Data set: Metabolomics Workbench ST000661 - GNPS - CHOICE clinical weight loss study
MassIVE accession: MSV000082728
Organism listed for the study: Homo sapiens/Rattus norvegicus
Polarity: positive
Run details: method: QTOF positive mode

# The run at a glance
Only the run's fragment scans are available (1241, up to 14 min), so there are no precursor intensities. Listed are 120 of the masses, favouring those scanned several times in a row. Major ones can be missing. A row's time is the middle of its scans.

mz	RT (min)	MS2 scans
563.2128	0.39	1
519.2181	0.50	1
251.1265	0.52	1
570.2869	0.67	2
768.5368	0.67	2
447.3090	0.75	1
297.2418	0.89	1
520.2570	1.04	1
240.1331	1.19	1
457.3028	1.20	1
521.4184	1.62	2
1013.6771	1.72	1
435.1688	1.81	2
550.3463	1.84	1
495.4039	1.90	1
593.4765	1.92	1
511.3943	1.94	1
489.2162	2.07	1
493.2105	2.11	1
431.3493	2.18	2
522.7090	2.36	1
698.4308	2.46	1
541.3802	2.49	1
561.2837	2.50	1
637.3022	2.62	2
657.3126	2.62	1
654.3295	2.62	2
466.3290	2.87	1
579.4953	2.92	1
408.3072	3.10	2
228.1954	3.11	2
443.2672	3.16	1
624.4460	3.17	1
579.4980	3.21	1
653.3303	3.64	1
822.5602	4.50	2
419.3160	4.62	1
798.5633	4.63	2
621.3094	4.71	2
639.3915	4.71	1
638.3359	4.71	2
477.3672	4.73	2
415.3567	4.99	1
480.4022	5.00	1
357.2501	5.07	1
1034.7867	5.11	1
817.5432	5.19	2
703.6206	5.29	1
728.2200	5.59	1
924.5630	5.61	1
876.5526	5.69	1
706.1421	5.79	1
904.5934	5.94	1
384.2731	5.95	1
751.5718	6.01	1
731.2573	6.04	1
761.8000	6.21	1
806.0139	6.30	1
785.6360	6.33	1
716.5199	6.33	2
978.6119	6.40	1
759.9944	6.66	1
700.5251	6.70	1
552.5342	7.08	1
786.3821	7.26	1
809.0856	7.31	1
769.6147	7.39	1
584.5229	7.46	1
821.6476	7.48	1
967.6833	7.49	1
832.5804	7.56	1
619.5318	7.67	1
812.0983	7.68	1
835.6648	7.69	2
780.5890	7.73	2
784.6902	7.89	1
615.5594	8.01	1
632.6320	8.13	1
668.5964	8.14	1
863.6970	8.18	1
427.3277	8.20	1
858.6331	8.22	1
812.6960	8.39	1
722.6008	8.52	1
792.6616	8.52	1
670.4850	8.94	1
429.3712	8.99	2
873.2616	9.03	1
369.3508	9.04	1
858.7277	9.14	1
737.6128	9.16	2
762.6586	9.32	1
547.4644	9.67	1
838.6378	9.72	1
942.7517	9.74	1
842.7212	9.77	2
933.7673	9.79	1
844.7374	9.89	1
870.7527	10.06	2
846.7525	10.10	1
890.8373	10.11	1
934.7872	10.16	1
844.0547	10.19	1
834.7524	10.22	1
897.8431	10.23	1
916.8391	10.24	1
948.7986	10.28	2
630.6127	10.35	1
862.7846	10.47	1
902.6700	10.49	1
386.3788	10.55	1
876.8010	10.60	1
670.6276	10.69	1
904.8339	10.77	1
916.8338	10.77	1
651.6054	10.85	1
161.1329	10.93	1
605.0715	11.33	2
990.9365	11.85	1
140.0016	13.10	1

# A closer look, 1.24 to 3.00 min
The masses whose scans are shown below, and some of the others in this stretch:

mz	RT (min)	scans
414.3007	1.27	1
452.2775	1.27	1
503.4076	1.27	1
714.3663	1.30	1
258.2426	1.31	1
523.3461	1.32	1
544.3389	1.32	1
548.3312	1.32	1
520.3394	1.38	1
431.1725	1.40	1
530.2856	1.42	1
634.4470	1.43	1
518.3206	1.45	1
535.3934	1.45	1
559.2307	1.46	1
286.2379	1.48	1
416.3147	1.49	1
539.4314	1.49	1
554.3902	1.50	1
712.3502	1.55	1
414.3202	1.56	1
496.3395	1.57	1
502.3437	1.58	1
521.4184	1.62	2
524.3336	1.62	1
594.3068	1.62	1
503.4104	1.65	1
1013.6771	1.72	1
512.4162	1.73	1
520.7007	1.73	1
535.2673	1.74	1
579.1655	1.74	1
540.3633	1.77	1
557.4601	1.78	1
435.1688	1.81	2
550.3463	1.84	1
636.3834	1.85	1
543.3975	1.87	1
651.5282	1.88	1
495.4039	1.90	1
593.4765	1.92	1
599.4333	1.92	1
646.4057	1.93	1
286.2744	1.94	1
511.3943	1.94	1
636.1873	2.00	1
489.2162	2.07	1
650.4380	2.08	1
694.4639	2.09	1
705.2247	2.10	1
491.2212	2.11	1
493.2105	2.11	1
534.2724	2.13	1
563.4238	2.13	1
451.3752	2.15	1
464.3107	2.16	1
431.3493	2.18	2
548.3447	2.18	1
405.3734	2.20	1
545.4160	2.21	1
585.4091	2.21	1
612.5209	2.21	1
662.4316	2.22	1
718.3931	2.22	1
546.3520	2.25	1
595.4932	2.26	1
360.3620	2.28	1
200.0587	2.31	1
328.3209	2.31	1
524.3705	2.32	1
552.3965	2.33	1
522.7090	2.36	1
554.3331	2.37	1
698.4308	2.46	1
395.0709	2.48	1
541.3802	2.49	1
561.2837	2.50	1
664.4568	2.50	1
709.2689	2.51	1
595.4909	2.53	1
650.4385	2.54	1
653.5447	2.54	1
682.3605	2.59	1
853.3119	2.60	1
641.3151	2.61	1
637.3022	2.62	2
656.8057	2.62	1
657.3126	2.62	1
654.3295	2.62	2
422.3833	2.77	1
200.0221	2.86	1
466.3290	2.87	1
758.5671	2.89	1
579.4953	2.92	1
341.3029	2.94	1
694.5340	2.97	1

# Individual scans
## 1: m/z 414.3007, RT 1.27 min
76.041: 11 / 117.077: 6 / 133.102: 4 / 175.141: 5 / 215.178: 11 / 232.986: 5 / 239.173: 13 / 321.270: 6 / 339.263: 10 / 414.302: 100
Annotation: Assigned ions: 215.178 C16H23+, 133.102 C10H13+. Ion formula probably C26H40NO3+.

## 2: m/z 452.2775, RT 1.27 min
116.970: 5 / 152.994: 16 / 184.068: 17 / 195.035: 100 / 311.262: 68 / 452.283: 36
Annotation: Neutral losses: C2H8NO4P to 311.262. Ion formula probably C21H43NO7P+. Likely class: Glycerophospholipids. This scan alone may not settle the call.

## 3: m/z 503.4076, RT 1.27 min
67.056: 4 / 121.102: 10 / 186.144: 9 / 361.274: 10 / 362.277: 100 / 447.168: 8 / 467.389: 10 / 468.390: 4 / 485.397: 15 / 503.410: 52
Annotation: Neutral losses: H2O to 485.397, 2 H2O to 467.389. Low-mass fragments fit 121.102 C9H13+.

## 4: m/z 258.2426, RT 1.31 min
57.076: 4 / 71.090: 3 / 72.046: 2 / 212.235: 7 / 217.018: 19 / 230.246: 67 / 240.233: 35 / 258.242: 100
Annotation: Neutral losses: H2O to 240.233. Composition C15H32NO2+; not identified further. This scan alone may not settle the call.

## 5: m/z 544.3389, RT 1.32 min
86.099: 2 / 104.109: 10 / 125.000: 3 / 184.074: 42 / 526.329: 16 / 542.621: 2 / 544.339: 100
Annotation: Assigned ions: 526.329 C28H49NO6P+, 184.074 C5H15NO4P+, 125.000 C2H6O4P+. C28H51NO7P+; most likely C28H50NO7P as [M+H]+. No structure assigned. Likely class: Glycerophospholipids.

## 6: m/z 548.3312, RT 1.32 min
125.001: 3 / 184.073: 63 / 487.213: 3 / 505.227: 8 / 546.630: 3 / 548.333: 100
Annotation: Ion formula probably C27H51NO8P+.

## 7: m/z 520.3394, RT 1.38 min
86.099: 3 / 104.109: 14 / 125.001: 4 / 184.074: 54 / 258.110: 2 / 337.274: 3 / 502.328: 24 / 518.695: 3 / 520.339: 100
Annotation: Neutral losses: H2O to 502.328. Fragments: 502.328 C26H49NO6P+, 337.274 C21H37O3+, 184.074 C5H15NO4P+, 125.001 C2H6O4P+. Tentatively the lipid LPC 18:2 (C26H50NO7P, [M+H]+).

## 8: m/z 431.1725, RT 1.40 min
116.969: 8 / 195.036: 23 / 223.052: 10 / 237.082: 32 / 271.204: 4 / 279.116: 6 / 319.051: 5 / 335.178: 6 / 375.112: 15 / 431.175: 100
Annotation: Neutral losses: C4H8 to 375.112.

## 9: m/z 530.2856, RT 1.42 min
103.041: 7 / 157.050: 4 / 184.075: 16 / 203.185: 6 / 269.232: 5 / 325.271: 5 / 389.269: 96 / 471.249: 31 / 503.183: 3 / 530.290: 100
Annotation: Neutral losses: C2H8NO4P to 389.269. Ion formula probably C26H45NO8P+. This ion alone may not settle the call.

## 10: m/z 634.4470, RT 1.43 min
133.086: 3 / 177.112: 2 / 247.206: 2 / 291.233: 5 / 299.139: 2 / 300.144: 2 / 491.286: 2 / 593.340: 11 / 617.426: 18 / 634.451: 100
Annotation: Peaks explained: 617.426 C33H61O10+, 491.286 C24H43O10+, 291.233 C19H31O2+, 247.206 C17H27O+, 177.112 C8H17O4+, 133.086 C6H13O3+. [M+NH4]+ of C33H60O10, probably Nonoxynol-9, CCCCCCCCCc1ccc(OCCOCCOCCOCCOCCOCCOCCOCCOCCO)cc1.
Structure candidates for C33H60O10 [M+NH4]+, most likely first:
- Nonoxynol-9, CCCCCCCCCc1ccc(OCCOCCOCCOCCOCCOCCOCCOCCOCCO)cc1: 0.76
- none of these: 0.24

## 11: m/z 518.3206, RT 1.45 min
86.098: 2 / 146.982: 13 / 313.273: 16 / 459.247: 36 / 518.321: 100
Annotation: Neutral losses: C3H9N to 459.247. Fragment formulas: 459.247 C21H41NaO7P+, 313.273 C19H37O3+. Tentatively the lipid LPC 16:0 (C24H50NO7P, [M+Na]+).

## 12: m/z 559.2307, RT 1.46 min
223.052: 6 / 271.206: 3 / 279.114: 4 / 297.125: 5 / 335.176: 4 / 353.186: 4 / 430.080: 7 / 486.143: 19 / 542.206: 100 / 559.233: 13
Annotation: Neutral losses: NH3 to 542.206. Tentative formulas, best first: C32H32N4NaO4+ 0.14.

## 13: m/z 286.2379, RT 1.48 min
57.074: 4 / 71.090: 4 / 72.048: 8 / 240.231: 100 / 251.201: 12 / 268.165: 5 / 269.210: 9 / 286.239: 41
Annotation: Neutral losses: H2O + NH3 to 251.201. Assigned ions: 251.201 C16H27O2+, 240.231 C15H30NO+. C16H32NO3+; most likely C16H31NO3 as [M+H]+. No structure assigned.
Structure candidates for C16H31NO3 [M+H]+, most likely first:
- CCCCCCCCCCCN1CC(O)CC1C(=O)O: 0.42
- 5-oxo-5-(undecylamino)pentanoic acid, CCCCCCCCCCCNC(=O)CCCC(=O)O: 0.05
- 14-(dimethylamino)-14-oxotetradecanoic acid, CN(C)C(=O)CCCCCCCCCCCCC(=O)O: 0.05
- none of these: 0.48

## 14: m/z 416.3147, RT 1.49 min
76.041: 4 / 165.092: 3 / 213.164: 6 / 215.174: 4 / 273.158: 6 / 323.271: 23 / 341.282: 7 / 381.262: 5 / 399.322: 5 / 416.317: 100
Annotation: Composition C26H42NO3+; not identified further.

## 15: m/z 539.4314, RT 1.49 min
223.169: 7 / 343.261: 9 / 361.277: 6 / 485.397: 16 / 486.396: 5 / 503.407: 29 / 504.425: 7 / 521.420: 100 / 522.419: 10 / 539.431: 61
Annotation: Neutral losses: H2O to 521.420. Ion formula probably C32H59O6+. This scan alone may not settle the call.
Structure candidates for C32H58O6 [M+H]+, most likely first:
- 13,20-dioxodotriacontanedioic acid, O=C(O)CCCCCCCCCCCC(=O)CCCCCCC(=O)CCCCCCCCCCCC(=O)O: 0.10
- none of these: 0.90

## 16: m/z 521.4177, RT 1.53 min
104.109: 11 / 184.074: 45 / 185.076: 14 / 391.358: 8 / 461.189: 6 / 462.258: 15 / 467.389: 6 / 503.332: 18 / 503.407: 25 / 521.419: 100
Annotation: Neutral losses: H2O to 503.407, 3 H2O to 467.389.

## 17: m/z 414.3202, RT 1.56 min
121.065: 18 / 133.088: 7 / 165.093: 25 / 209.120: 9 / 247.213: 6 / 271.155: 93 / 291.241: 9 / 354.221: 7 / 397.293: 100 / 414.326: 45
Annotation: Fragments: 397.293 C23H41O5+, 271.155 C14H23O5+, 121.065 C8H9O+. C23H44NO5+; most likely C23H40O5 as [M+NH4]+. No structure assigned.

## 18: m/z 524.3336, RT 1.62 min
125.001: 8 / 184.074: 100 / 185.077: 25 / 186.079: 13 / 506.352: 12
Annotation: Peaks explained: 184.074 C5H15NO4P+, 125.001 C2H6O4P+. C25H51NO8P+; most likely C25H50NO8P as [M+H]+. No structure assigned.

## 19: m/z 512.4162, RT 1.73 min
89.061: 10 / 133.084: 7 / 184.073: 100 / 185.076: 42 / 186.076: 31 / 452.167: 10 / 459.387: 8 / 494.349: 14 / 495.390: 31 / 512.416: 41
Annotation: Neutral losses: NH3 to 495.390. Low-mass fragments fit 89.061 C4H9O2+.

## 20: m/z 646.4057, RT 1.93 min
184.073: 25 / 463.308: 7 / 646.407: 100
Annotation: Assigned product ions: 463.308 C27H43O6+, 184.073 C5H15NO4P+. Tentatively the lipid PS O-27:3 (C33H60NO9P, [M+H]+).

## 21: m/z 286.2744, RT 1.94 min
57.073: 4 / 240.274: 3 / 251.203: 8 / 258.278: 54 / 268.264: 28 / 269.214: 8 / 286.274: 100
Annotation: Assigned product ions: 268.264 C17H34NO+, 258.278 C16H36NO+. C17H36NO2+; most likely C17H35NO2 as [M+H]+. No structure assigned.

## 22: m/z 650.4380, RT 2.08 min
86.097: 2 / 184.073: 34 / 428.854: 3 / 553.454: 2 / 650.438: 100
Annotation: Assigned ions: 184.073 C5H15NO4P+, 86.097 C5H12N+. Probably PC 25:1;O, C33H64NO9P, as [M+H]+.

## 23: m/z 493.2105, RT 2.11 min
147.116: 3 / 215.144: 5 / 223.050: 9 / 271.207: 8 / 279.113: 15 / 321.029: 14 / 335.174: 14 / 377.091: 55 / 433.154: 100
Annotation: Tentative formulas, best first: C31H29N2O4+ 0.19.

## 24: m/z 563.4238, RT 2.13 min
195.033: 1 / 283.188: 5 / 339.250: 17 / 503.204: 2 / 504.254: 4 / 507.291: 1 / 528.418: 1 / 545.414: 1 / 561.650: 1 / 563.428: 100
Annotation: Tentative formulas, best first: C29H59N2O8+ 0.19.

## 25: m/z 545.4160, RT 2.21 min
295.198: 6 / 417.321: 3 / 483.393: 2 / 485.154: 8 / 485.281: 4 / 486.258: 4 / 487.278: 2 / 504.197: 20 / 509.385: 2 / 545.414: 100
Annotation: Ion formula probably C32H58NaO5+. This ion alone may not settle the call.

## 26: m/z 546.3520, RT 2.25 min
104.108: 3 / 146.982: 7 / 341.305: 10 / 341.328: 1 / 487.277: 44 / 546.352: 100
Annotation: Assigned product ions: 341.305 C21H41O3+, 146.982 C2H5NaO4P+. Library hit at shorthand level: LPC 18:0 | C26H54NO7P | [M+Na]+.

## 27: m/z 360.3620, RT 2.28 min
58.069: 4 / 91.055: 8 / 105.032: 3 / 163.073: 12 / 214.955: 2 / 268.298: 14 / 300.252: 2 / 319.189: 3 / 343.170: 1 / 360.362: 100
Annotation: Composition C25H46N+; not identified further. This scan alone may not settle the call.

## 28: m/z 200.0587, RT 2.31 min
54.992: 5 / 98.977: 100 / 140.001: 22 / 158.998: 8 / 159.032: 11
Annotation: Probably not a sample metabolite as such: calcium adduct ion, CaC7H14NO3+.

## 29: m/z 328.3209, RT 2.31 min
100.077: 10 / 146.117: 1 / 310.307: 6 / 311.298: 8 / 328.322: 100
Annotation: Peaks explained: 146.117 C7H16NO2+, 100.077 C5H10NO+. Composition C20H42NO2+; not identified further.

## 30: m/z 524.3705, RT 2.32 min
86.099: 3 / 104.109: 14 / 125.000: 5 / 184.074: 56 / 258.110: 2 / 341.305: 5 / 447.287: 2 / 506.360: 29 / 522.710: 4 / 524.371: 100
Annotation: Comes out with scan 26, and together they fit one molecule, C26H54NO7P, as [M+Na]+ there and [M+H]+ here. The precursor loses H2O (water) to 506.360, C5H14NO4P (phosphocholine) to 341.305. Marker ions: 184.074 phosphocholine head group. [M+H]+ of LPC 18:0, C26H54NO7P; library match, given at the level the spectrum supports. Branching and the place of the chain on the backbone are not determined.

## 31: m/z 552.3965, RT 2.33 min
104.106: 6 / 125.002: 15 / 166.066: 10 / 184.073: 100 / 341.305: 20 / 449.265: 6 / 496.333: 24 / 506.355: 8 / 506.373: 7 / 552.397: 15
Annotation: Neutral losses: C4H8 to 496.333. Peaks explained: 341.305 C21H41O3+, 184.073 C5H15NO4P+, 166.066 C12H8N+, 104.106 C5H14NO+. Tentatively the lipid LPC 20:0 or its isomer PC O-20:0 (C28H58NO7P, [M+H]+).

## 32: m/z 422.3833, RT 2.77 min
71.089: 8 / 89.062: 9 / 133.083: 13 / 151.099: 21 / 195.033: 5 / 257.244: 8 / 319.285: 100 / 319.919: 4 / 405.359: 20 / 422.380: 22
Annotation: Assigned product ions: 405.359 C23H49O5+, 319.285 C18H39O4+. C23H52NO5+; most likely C23H48O5 as [M+NH4]+. No structure assigned. Likely class: Organooxygen compounds.

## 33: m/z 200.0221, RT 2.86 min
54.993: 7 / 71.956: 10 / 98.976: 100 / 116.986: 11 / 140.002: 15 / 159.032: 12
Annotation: Probably not a sample metabolite as such: calcium adduct ion, CaC6H10NO4+.

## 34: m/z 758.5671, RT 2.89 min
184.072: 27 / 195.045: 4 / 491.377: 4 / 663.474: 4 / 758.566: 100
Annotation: Fragments: 663.474 C39H68O6P+, 195.045 C13H7O2+. Composition C42H81NO8P+; not identified further. Likely class: Glycerophospholipids.

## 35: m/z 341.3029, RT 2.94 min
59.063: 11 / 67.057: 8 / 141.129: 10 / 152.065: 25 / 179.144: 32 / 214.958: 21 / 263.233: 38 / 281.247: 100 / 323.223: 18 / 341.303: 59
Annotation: Ion formula probably C21H41O3+. This scan alone may not settle the call.

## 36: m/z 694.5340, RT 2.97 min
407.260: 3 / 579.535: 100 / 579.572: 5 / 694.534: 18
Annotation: Ion formula probably C37H77NO8P+. This scan alone may not settle the call.

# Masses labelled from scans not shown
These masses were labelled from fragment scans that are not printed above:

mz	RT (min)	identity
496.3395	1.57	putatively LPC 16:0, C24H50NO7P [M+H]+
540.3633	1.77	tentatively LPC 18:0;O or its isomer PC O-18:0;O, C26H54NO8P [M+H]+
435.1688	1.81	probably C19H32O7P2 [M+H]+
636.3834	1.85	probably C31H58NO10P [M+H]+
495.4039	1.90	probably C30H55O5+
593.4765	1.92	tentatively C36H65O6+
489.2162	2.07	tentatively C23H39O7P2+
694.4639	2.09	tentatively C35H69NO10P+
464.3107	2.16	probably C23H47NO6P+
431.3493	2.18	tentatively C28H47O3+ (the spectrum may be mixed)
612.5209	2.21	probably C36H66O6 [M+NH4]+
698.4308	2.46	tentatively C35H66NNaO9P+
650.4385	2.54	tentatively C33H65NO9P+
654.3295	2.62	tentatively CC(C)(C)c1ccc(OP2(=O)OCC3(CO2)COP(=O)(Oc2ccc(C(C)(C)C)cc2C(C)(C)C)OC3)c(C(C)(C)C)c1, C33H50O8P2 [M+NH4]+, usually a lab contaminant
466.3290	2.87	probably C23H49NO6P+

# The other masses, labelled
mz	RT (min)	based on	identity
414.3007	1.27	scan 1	tentatively C26H40NO3+
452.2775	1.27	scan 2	tentatively C21H43NO7P+
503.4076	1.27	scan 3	unlabelled
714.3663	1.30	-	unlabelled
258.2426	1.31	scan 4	probably C15H32NO2+
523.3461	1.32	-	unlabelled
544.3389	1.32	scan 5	probably C28H50NO7P [M+H]+
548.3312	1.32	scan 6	tentatively C27H51NO8P+
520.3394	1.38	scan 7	tentatively LPC 18:2, C26H50NO7P [M+H]+
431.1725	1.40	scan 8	unlabelled
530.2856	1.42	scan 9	tentatively C26H45NO8P+
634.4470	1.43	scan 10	likely Nonoxynol-9, C33H60O10 [M+NH4]+, usually a lab contaminant
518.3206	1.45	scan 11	tentatively LPC 16:0, C24H50NO7P [M+Na]+
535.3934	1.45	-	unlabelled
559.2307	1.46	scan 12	unlabelled
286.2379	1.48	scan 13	probably C16H31NO3 [M+H]+
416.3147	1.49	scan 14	probably C26H42NO3+
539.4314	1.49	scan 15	tentatively C32H59O6+
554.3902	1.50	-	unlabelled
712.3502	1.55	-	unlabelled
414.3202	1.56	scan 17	probably C23H40O5 [M+NH4]+
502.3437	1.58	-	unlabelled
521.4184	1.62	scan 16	unlabelled
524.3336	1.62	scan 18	probably C25H50NO8P [M+H]+
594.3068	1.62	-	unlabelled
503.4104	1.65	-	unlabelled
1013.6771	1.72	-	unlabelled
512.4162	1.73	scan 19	unlabelled
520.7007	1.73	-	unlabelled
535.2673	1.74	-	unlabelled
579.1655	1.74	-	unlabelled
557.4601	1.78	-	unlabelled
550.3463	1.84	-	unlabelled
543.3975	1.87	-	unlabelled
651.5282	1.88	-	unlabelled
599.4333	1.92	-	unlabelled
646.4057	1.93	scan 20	tentatively PS O-27:3, C33H60NO9P [M+H]+
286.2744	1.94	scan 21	probably C17H35NO2 [M+H]+
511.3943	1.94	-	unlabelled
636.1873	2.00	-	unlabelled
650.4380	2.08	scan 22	likely PC 25:1;O, C33H64NO9P [M+H]+
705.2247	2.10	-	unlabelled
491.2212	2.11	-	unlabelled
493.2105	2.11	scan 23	unlabelled
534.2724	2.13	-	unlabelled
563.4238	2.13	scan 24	unlabelled
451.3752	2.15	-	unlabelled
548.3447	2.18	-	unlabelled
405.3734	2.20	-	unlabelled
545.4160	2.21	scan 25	tentatively C32H58NaO5+
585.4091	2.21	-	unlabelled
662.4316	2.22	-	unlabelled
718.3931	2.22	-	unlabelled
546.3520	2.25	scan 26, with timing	probably [M+Na]+ of the molecule that gives 524.3705 (putatively LPC 18:0)
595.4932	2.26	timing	probably [M+H]+ of the molecule that gives 612.5209 (C36H66O6)
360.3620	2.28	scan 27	probably C25H46N+
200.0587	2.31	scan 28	probably a calcium adduct ion
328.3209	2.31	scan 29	probably C20H42NO2+
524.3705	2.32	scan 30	putatively LPC 18:0, C26H54NO7P [M+H]+
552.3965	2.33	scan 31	tentatively LPC 20:0 or its isomer PC O-20:0, C28H58NO7P [M+H]+, often an added standard
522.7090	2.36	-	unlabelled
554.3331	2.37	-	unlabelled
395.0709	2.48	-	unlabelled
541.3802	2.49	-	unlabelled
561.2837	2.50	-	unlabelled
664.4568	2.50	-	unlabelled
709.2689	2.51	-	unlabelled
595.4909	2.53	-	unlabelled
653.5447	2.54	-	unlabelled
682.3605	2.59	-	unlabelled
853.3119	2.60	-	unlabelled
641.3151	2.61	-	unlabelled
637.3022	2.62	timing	probably [M+H]+ of the molecule that gives 654.3295 (C33H50O8P2), usually a lab contaminant
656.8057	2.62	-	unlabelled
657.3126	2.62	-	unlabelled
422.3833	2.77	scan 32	probably C23H48O5 [M+NH4]+
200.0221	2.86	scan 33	probably a calcium adduct ion
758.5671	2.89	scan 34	C42H81NO8P+
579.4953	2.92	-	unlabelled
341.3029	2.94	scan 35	tentatively C21H41O3+
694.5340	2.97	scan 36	tentatively C37H77NO8P+

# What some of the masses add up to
- At 2.21 min, 2 masses probably come from one molecule, C36H66O6: 612.5209 [M+NH4]+ and 595.4932 [M+H]+.
- At 2.32 min, 2 masses probably come from one molecule, putatively LPC 18:0 (C26H54NO7P): 524.3705 [M+H]+ and 546.3520 [M+Na]+.
- At 2.62 min, 2 masses probably come from one molecule, tentatively CC(C)(C)c1ccc(OP2(=O)OCC3(CO2)COP(=O)(Oc2ccc(C(C)(C)C)cc2C(C)(C)C)OC3)c(C(C)(C)C)c1 (C33H50O8P2), usually a lab contaminant: 654.3295 [M+NH4]+ and 637.3022 [M+H]+.